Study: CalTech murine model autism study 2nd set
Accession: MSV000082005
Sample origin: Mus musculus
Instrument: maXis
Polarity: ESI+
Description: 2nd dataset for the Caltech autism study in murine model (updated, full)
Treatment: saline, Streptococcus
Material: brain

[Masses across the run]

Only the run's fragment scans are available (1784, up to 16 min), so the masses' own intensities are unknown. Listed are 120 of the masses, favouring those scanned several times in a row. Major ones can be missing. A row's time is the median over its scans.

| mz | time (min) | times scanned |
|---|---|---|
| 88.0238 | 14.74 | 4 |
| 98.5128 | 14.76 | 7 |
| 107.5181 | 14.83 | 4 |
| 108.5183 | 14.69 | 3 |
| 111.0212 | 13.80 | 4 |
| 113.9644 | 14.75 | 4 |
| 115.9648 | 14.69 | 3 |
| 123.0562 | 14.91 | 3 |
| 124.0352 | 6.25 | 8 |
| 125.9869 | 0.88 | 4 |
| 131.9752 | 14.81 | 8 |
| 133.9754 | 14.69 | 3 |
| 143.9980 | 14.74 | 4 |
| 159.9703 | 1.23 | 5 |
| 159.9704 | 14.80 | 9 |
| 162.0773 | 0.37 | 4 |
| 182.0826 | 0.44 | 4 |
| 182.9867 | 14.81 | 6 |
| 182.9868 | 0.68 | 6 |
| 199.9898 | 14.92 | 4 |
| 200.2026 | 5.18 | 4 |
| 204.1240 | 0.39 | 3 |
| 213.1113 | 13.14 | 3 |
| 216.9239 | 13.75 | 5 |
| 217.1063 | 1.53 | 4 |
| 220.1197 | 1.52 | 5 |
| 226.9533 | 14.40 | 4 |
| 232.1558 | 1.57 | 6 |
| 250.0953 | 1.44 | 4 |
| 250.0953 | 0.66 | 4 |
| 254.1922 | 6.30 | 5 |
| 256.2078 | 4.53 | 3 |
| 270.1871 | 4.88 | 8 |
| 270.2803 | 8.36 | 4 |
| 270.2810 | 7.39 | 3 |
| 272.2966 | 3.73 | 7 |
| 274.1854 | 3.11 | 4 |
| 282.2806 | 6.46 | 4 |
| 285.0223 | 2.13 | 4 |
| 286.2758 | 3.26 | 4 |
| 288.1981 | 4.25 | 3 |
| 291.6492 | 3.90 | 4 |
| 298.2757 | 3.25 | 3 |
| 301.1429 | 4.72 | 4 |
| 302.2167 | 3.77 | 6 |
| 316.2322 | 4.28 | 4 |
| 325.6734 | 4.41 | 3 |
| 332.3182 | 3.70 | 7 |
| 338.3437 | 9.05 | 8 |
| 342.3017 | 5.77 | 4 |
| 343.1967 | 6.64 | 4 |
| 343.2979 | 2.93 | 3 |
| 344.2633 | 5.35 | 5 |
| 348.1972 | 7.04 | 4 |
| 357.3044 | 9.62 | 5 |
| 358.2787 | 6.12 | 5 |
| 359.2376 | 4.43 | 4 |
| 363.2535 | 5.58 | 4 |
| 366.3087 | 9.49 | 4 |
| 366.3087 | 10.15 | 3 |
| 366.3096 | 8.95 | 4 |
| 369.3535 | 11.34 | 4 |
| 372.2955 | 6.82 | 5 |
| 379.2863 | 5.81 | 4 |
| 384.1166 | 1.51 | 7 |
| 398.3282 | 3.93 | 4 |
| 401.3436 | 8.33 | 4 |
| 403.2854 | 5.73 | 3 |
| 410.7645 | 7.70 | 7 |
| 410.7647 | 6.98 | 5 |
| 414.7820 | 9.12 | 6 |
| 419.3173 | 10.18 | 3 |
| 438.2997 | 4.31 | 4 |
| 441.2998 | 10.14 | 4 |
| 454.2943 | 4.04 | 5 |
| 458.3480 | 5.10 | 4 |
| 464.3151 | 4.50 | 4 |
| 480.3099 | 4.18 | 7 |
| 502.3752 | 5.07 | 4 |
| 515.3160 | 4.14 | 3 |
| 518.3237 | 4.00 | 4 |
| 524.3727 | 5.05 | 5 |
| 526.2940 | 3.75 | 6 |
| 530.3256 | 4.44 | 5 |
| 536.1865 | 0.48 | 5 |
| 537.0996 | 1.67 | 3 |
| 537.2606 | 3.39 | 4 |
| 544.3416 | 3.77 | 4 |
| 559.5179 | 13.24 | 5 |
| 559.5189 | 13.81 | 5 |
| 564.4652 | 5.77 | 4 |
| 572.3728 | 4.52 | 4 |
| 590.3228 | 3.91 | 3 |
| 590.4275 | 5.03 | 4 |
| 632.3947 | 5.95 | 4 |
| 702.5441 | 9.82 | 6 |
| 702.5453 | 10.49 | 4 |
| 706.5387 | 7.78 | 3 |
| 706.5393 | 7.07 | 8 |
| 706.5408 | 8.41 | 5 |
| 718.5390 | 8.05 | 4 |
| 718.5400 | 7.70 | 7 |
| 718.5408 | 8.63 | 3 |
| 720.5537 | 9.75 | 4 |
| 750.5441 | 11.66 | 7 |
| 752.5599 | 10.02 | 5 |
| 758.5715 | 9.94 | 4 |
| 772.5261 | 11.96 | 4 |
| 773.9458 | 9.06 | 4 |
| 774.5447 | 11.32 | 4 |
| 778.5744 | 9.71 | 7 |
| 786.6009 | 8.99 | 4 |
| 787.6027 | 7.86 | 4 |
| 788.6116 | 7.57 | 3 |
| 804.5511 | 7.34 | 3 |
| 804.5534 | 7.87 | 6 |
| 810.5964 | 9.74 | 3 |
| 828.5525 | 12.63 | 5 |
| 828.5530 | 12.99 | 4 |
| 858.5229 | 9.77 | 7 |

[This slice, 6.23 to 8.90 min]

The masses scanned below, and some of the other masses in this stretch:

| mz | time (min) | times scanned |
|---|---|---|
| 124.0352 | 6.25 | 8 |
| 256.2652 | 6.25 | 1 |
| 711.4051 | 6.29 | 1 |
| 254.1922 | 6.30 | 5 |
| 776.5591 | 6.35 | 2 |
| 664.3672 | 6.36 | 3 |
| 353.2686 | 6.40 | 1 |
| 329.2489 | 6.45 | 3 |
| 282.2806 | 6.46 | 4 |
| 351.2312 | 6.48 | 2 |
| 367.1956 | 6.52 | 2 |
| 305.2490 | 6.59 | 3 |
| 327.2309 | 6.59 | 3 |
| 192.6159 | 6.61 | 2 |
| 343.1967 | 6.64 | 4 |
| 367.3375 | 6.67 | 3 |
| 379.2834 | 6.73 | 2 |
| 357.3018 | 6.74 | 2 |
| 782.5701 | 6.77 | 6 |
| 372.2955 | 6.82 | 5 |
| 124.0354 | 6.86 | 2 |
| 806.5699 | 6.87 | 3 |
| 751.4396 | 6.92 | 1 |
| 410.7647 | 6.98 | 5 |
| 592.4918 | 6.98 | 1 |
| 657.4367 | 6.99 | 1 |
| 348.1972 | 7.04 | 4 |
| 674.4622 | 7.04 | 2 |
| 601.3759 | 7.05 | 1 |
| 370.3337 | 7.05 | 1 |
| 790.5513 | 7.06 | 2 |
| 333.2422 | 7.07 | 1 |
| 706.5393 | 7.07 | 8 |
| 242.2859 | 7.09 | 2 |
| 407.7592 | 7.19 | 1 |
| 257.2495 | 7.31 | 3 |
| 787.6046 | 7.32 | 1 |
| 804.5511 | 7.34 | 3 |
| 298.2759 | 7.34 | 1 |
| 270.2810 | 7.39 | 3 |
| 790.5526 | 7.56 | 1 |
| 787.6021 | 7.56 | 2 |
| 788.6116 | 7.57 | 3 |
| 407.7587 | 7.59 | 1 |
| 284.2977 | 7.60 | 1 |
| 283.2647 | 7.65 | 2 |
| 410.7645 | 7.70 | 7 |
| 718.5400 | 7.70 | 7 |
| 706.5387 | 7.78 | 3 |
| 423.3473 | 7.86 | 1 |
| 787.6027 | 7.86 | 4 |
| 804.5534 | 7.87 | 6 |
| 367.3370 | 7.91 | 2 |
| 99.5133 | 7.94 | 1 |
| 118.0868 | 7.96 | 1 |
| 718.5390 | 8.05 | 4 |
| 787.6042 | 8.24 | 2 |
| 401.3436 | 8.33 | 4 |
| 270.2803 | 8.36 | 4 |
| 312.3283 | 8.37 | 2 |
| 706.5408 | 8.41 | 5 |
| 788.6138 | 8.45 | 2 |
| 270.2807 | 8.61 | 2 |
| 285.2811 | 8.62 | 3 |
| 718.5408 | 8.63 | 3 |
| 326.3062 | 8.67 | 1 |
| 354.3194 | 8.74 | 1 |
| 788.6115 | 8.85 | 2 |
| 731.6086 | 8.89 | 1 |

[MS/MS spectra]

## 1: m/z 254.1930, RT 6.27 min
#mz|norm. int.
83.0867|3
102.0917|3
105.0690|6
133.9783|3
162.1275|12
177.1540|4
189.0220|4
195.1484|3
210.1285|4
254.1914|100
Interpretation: Ion formula probably C18H24N+. A better scan would help confirm this.

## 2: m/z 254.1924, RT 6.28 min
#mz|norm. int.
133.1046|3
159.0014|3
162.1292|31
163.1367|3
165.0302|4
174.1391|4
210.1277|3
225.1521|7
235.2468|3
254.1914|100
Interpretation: Ion formula probably C18H24N+.
Peak assignments:
- 254.1914 C18H24N+ (precursor)
- 210.1277 C15H16N+ loss of C3H8
- 162.1292 C11H16N+ loss of C7H8

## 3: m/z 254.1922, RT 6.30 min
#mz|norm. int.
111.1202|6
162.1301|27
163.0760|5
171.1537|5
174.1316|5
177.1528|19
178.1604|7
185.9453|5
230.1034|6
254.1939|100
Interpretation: Ion formula probably C18H24N+. A better scan would help confirm this.

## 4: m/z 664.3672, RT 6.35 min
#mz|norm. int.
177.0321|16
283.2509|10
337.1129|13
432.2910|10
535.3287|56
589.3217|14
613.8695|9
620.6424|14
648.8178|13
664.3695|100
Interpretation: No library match. Formula: undetermined. Precursor loses C5H7NO3 to 535.3287.

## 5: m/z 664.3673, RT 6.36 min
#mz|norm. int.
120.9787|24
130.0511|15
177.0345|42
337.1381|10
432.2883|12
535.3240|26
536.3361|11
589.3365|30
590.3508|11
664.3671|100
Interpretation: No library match. Formula: undetermined. Precursor loses C2H5NO2 to 589.3365, C5H7NO3 to 535.3240.

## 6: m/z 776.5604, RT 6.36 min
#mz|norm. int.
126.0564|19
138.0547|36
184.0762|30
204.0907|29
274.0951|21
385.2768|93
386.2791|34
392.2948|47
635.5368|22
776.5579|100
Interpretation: Ion formula probably C45H79NO7P+. Likely class: Glycerophospholipids.
Peak assignments:
- 776.5579 C45H79NO7P+ (precursor)
- 184.0762 C12H10NO+
- 138.0547 C7H8NO2+
- 126.0564 C6H8NO2+

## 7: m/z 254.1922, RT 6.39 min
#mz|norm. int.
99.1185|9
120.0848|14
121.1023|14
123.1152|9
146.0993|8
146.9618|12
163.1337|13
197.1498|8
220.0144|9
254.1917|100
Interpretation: Ion formula probably C18H24N+. A better scan would help confirm this.

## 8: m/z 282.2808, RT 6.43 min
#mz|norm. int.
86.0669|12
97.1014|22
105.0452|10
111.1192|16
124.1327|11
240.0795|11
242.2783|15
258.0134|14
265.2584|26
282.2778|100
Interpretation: The ion is C18H36NO+. A better scan would help confirm this.

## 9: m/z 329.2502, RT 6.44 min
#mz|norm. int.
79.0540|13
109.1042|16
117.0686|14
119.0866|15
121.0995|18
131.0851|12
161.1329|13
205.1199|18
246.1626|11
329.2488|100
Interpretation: Ion formula probably C22H33O2+.

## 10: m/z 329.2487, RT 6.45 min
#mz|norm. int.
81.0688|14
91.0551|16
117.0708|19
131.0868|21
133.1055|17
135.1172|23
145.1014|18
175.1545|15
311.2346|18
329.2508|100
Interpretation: The ion is C22H33O2+.
Peak assignments:
- 329.2508 C22H33O2+ (precursor)
- 145.1014 C11H13+
- 135.1172 C10H15+
- 131.0868 C10H11+
- 117.0708 C9H9+
- 91.0551 C7H7+
- 81.0688 C6H9+

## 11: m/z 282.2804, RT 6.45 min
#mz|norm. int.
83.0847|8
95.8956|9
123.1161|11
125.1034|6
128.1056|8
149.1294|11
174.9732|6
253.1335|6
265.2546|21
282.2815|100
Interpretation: A weak lead: FA 18:1 amide, C18H35NO, [M+H]+.

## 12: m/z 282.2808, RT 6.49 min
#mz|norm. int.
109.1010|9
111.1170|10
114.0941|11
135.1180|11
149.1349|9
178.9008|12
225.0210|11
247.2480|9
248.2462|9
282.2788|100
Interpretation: Ion formula probably C18H36NO+.

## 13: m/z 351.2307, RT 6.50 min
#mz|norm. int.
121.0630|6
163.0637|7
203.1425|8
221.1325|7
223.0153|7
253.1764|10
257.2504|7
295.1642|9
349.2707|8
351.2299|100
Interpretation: The ion is C22H32NaO2+. This ion alone may not settle the call.

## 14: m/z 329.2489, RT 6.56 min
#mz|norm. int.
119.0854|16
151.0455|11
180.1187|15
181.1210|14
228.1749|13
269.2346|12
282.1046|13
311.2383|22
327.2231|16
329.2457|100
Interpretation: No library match. Formula: undetermined. Precursor loses H2O to 311.2383.

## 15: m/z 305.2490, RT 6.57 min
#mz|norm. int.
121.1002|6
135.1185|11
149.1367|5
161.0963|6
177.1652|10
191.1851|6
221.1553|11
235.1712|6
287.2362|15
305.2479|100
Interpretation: The ion is C20H33O2+.

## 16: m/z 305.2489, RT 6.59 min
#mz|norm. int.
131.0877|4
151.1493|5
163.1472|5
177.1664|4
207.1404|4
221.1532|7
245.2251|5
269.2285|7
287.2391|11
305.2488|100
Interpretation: Likely formula C20H32O2 ([M+H]+, ion C20H33O2+).
Peak assignments:
- 305.2488 C20H33O2+ (precursor)
- 287.2391 C20H31O+ loss of H2O
- 269.2285 C20H29+ loss of 2 H2O
- 221.1532 C14H21O2+ loss of C6H12
- 207.1404 C13H19O2+ loss of C7H14
- 177.1664 C13H21+
- 151.1493 C11H19+
- 131.0877 C10H11+

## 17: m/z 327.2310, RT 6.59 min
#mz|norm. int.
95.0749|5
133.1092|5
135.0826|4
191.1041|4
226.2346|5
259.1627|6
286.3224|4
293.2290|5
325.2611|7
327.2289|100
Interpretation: Comes out with scan 16, and the two masses fit one molecule, C20H32O2, as [M+H]+ there and [M+Na]+ here. So this ion is probably C20H32NaO2+.

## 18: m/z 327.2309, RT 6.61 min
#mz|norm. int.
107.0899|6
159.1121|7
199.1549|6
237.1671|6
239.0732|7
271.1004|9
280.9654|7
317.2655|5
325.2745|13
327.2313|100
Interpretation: Elutes with scan 16, and the two masses fit one molecule, C20H32O2, as [M+H]+ there and [M+Na]+ here. That would make the ion C20H32NaO2+.

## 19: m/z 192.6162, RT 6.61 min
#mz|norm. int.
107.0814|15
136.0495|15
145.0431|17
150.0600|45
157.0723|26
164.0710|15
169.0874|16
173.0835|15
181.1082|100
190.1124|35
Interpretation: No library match. Formula: undetermined.

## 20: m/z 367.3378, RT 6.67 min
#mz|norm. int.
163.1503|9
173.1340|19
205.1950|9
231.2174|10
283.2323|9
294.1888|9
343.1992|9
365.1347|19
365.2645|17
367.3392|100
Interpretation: Ion formula probably C27H43+. A better scan would help confirm this.

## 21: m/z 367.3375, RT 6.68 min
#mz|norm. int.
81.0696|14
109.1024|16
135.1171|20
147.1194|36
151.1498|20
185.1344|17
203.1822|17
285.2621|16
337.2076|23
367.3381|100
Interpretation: Ion formula probably C27H43+. A better scan would help confirm this.

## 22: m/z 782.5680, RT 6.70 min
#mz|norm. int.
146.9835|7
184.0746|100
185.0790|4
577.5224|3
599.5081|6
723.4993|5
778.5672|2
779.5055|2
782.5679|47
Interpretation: The ion is C42H82NNaO8P+.
Peak assignments:
- 782.5679 C42H82NNaO8P+ (precursor)
- 723.4993 C39H73NaO8P+ loss of C3H9N

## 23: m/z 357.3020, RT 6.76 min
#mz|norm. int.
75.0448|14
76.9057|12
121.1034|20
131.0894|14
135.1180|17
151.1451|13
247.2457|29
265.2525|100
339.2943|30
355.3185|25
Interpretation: The ion is C21H41O4+.
Peak assignments:
- 339.2943 C21H39O3+ loss of H2O
- 265.2525 C18H33O+ loss of C3H8O3
- 247.2457 C18H31+
- 135.1180 C10H15+
- 121.1034 C9H13+
- 75.0448 C3H7O2+

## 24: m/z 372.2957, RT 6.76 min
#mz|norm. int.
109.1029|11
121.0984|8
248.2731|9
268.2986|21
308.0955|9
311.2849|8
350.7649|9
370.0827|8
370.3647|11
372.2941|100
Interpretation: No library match. Formula: undetermined. Fragments with one fitting formula: 109.1029 C8H13+.

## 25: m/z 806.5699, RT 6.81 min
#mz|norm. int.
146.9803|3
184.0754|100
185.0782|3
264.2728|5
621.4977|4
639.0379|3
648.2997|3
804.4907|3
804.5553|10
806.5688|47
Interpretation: Likely formula C46H80NO8P ([M+H]+, ion C46H81NO8P+).

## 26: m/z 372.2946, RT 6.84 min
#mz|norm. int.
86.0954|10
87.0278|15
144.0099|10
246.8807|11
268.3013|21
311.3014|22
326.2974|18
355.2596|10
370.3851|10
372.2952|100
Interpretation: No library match. Formula: undetermined. Fragments with one fitting formula: 86.0954 C5H12N+. Often a marker: 86.0954 (leucine or isoleucine immonium); isomers are possible.

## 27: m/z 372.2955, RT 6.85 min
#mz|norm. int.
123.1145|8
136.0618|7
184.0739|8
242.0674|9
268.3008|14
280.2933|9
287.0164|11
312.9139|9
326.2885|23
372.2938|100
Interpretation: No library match. Formula: undetermined. Precursor loses CH2O2 to 326.2885.

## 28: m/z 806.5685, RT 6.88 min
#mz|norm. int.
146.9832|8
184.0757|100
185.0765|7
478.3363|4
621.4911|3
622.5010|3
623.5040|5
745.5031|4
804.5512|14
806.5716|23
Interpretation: Likely formula C46H80NO8P ([M+H]+, ion C46H81NO8P+).

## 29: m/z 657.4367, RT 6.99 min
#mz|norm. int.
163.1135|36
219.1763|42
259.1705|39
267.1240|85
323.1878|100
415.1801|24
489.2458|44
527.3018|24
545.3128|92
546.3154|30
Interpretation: [M+H]+ of C39H60O8; a weak lead is CC(C)(C)c1cc(CCC(=O)OCC(CO)(CO)COC(=O)CCc2cc(C(C)(C)C)c(O)c(C(C)(C)C)c2)cc(C(C)(C)C)c1O or something close to it. Likely class: Benzene and substituted derivatives.
Peak assignments:
- 545.3128 C31H45O8+
- 527.3018 C31H43O7+
- 415.1801 C23H27O7+
- 323.1878 C18H27O5+
- 267.1240 C14H19O5+
- 259.1705 C17H23O2+
- 219.1763 C15H23O+
- 163.1135 C11H15O+
Possible structures for C39H60O8 [M+H]+ (probability):
- CC(C)(C)c1cc(CCC(=O)OCC(CO)(CO)COC(=O)CCc2cc(C(C)(C)C)c(O)c(C(C)(C)C)c2)cc(C(C)(C)C)c1O (0.36)
- CC(C)(C)c1cc(CCC(=O)OCC(C)(COC(=O)CCc2cc(C(C)(C)C)c(O)c(C(C)(C)C)c2)C(O)O)cc(C(C)(C)C)c1O (0.04)
- none of these (0.60)

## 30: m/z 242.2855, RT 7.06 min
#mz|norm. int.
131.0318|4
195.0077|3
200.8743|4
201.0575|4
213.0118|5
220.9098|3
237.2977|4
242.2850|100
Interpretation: Ion formula probably C16H36N+.

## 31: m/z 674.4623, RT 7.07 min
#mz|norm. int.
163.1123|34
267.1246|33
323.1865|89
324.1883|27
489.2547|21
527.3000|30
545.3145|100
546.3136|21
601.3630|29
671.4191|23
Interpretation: Appears at about the same time as scan 29, and together they fit one molecule, C39H60O8, as [M+H]+ there and [M+NH4]+ here. The ion is then C39H64NO8+.
Peak assignments:
- 546.3136 C30H44NO8+
- 545.3145 C31H45O8+
- 489.2547 C27H37O8+
- 323.1865 C18H27O5+
- 267.1246 C14H19O5+
- 163.1123 C11H15O+

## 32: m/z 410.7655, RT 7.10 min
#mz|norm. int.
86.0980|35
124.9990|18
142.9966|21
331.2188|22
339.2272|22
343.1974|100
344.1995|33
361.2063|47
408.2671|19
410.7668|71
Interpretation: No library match. Formula: undetermined. Fragments with one fitting formula: 86.0980 C5H12N+. Often a marker: 86.0980 (leucine or isoleucine immonium); isomers are possible.

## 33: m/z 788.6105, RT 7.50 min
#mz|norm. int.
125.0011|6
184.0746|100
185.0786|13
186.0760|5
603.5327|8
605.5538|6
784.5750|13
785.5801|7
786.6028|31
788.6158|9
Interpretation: Likely formula C44H86NO8P ([M+H]+, ion C44H87NO8P+).
Peak assignments:
- 788.6158 C44H87NO8P+ (precursor)
- 605.5538 C39H73O4+
- 603.5327 C39H71O4+
- 186.0760 C8H12NO4+
- 184.0746 C5H15NO4P+
- 125.0011 C2H6O4P+

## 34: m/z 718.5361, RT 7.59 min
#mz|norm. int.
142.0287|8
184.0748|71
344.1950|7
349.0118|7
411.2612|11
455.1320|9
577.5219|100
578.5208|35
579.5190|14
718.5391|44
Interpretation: Ion formula probably C39H77NO8P+.
Peak assignments:
- 718.5391 C39H77NO8P+ (precursor)
- 579.5190 C33H72O5P+
- 578.5208 C36H68NO4+
- 577.5219 C37H69O4+
- 184.0748 C5H15NO4P+

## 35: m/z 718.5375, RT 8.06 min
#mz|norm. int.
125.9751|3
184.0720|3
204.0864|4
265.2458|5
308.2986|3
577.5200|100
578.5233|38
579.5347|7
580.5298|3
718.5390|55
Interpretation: phosphatidylethanolamine; PE 34:1; C39H76NO8P; [M+H]+.
Peak assignments:
- 718.5390 C39H77NO8P+ (precursor)
- 577.5200 C37H69O4+

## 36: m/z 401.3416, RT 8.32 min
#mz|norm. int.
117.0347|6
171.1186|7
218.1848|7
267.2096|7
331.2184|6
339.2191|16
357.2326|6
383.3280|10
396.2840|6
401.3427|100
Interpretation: Ion formula probably C27H45O2+.

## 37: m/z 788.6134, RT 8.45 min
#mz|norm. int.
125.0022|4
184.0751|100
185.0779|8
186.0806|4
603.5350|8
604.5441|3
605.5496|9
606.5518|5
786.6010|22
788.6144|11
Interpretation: Likely formula C44H86NO8P ([M+H]+, ion C44H87NO8P+).
Peak assignments:
- 788.6144 C44H87NO8P+ (precursor)
- 606.5518 C38H72NO4+
- 603.5350 C39H71O4+

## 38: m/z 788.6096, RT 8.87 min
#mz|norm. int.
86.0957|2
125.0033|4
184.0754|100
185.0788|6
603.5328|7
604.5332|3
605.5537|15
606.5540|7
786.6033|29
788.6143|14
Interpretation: Likely formula C44H86NO8P ([M+H]+, ion C44H87NO8P+). Likely class: Glycerophospholipids.
Peak assignments:
- 788.6143 C44H87NO8P+ (precursor)
- 605.5537 C39H73O4+
- 603.5328 C39H71O4+

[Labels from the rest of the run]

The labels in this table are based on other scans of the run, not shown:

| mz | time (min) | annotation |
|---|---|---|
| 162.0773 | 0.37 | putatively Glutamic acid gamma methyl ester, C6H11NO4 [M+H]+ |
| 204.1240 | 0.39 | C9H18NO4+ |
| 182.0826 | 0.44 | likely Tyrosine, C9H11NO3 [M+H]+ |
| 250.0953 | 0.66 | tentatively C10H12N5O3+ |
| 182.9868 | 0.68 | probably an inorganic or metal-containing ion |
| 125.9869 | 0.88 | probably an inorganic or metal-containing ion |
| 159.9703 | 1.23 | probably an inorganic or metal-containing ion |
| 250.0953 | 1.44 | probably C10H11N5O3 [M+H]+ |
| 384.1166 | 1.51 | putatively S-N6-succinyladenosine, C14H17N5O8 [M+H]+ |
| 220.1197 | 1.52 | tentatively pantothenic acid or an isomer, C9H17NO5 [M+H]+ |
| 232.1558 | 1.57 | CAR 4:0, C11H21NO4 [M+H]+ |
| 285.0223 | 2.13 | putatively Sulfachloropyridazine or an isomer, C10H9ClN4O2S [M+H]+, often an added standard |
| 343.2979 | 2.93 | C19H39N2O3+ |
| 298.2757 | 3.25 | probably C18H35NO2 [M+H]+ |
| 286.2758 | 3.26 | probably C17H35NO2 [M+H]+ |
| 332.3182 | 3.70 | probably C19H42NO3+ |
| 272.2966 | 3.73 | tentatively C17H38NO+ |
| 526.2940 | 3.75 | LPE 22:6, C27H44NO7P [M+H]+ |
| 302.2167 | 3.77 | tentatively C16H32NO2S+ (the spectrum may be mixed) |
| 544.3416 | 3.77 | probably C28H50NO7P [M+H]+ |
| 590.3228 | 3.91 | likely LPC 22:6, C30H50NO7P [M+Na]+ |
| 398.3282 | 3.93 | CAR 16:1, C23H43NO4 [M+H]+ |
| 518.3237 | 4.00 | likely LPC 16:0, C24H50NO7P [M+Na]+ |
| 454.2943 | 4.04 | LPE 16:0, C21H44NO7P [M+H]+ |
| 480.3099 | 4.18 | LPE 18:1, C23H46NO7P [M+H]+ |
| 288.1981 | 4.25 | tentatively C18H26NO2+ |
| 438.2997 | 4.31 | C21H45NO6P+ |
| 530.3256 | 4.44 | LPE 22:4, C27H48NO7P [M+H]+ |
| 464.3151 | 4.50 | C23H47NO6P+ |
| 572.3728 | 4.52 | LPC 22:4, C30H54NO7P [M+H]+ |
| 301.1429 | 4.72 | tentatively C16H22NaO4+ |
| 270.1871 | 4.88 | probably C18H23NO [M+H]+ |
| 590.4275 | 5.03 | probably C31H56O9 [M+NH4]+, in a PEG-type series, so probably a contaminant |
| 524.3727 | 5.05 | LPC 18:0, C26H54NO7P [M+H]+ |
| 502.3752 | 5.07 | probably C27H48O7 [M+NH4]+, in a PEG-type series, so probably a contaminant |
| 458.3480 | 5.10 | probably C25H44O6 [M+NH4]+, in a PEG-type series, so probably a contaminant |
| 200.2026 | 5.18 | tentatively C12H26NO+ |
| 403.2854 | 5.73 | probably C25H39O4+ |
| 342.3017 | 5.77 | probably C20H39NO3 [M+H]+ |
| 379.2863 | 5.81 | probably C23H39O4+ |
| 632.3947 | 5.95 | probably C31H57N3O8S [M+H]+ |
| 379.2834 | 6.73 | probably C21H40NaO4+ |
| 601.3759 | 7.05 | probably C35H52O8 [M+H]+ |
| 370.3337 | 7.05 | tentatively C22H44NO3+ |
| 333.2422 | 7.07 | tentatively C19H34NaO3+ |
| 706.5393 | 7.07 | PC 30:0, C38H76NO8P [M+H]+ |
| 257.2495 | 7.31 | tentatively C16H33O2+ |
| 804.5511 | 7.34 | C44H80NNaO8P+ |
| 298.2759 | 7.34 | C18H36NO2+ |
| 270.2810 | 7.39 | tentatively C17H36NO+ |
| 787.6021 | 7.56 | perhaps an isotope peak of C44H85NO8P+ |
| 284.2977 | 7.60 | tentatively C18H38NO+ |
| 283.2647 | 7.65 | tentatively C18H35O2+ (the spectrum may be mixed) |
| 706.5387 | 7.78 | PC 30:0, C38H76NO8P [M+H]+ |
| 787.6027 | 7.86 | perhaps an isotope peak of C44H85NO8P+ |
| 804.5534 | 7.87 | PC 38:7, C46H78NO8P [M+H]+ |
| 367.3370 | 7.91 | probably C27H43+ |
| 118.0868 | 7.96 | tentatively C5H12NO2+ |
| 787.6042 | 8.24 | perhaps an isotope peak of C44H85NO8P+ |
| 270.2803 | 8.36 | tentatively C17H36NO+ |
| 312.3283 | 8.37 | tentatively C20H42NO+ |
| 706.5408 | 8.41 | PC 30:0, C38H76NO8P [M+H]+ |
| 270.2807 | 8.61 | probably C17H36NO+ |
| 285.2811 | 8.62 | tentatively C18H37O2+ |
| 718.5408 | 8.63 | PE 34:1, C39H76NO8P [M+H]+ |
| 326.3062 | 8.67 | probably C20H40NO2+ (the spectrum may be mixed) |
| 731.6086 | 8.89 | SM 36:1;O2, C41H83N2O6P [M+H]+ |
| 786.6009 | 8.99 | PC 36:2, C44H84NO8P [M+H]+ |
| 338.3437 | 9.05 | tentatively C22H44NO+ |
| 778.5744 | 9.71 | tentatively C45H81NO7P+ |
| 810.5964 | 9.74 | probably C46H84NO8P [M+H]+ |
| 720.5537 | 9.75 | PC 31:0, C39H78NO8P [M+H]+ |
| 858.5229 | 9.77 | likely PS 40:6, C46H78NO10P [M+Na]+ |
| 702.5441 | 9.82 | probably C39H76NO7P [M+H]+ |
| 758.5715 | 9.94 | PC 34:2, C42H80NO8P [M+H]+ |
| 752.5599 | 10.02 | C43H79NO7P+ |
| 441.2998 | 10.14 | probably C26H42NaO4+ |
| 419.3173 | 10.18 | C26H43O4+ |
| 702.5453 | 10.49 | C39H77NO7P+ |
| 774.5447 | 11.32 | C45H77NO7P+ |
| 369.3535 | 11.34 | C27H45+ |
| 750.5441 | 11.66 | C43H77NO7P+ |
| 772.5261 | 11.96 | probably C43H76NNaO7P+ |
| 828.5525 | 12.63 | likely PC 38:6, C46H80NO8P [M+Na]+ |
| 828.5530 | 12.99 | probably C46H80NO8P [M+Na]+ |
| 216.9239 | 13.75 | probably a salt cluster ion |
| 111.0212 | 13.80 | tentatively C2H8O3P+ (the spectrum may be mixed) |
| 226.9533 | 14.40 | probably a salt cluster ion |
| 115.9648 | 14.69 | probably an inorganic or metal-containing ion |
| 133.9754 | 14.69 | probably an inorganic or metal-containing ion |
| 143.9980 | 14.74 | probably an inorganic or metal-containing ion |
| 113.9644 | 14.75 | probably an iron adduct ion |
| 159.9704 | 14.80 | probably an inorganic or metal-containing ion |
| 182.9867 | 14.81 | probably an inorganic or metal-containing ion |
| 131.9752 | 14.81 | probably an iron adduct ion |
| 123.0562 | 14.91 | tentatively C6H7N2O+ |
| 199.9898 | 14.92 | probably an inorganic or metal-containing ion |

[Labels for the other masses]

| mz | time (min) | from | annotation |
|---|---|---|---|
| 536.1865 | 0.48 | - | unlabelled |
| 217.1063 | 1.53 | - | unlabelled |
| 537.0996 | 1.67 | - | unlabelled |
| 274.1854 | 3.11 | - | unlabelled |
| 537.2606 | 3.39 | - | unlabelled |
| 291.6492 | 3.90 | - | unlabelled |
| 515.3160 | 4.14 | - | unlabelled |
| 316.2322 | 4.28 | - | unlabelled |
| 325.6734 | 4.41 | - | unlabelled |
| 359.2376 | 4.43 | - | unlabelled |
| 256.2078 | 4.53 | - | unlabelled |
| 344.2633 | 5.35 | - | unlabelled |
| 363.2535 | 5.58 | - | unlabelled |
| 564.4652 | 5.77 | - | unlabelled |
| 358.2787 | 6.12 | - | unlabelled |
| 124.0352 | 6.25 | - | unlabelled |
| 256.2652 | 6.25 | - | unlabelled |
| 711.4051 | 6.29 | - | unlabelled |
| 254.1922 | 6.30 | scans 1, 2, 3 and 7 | tentatively C18H24N+ |
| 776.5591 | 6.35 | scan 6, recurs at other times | tentatively C45H79NO7P+ (perhaps background, or a peak's tail) |
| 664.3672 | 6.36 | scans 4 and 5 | unlabelled |
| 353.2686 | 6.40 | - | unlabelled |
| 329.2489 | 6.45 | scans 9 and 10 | tentatively C22H33O2+ |
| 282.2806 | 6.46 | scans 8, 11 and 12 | tentatively FA 18:1 amide, C18H35NO [M+H]+, usually a lab contaminant |
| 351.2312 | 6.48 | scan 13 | probably C22H32NaO2+ |
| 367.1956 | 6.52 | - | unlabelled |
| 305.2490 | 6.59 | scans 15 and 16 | probably C20H32O2 [M+H]+ |
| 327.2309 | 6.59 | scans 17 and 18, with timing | probably [M+Na]+ of the molecule that gives 305.2490 (C20H32O2) |
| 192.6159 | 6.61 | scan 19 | unlabelled |
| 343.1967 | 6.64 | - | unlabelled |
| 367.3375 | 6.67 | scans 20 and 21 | tentatively C27H43+ |
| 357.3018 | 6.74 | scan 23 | C21H41O4+ |
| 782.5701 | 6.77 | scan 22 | C42H82NNaO8P+ |
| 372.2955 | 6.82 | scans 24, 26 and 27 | unlabelled |
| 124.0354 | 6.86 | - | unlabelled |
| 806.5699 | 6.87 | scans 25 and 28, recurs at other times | probably C46H80NO8P [M+H]+ (perhaps background, or a peak's tail) |
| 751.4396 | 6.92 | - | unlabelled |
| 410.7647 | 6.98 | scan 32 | unlabelled |
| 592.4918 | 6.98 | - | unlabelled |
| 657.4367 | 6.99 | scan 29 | tentatively CC(C)(C)c1cc(CCC(=O)OCC(CO)(CO)COC(=O)CCc2cc(C(C)(C)C)c(O)c(C(C)(C)C)c2)cc(C(C)(C)C)c1O or an isomer, C39H60O8 [M+H]+, usually a lab contaminant |
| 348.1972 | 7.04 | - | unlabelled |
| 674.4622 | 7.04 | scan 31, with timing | probably [M+NH4]+ of the molecule that gives 657.4367 (C39H60O8), usually a lab contaminant |
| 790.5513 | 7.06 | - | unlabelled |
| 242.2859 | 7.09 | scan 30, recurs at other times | tentatively C16H36N+ (perhaps background, or a peak's tail) |
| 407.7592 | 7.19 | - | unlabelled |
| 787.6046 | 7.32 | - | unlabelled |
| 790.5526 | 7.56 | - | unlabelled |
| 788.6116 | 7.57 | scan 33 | probably C44H86NO8P [M+H]+ |
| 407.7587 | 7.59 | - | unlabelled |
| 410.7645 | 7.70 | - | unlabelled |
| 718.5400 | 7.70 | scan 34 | tentatively C39H77NO8P+ |
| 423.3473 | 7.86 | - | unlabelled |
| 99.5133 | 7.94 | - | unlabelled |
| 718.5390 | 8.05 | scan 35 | PE 34:1, C39H76NO8P [M+H]+ |
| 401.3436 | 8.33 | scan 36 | tentatively C27H45O2+ |
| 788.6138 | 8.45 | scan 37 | probably C44H86NO8P [M+H]+ |
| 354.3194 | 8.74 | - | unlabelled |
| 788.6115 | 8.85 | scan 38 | probably C44H86NO8P [M+H]+ |
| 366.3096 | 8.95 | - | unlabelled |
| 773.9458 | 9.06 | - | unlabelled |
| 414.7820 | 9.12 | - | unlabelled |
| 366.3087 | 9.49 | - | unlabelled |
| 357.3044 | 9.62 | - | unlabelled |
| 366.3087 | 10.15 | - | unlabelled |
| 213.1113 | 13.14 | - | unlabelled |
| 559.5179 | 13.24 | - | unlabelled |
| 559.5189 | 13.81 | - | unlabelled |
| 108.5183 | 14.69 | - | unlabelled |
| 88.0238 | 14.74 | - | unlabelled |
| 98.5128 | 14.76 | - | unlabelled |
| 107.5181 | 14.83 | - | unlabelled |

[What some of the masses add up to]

- At 6.59 min, 2 masses probably come from one molecule, C20H32O2: 305.2490 [M+H]+ and 327.2309 [M+Na]+.
- At 6.99 min, 2 masses probably come from one molecule, tentatively CC(C)(C)c1cc(CCC(=O)OCC(CO)(CO)COC(=O)CCc2cc(C(C)(C)C)c(O)c(C(C)(C)C)c2)cc(C(C)(C)C)c1O or an isomer (C39H60O8), usually a lab contaminant: 657.4367 [M+H]+ and 674.4622 [M+NH4]+.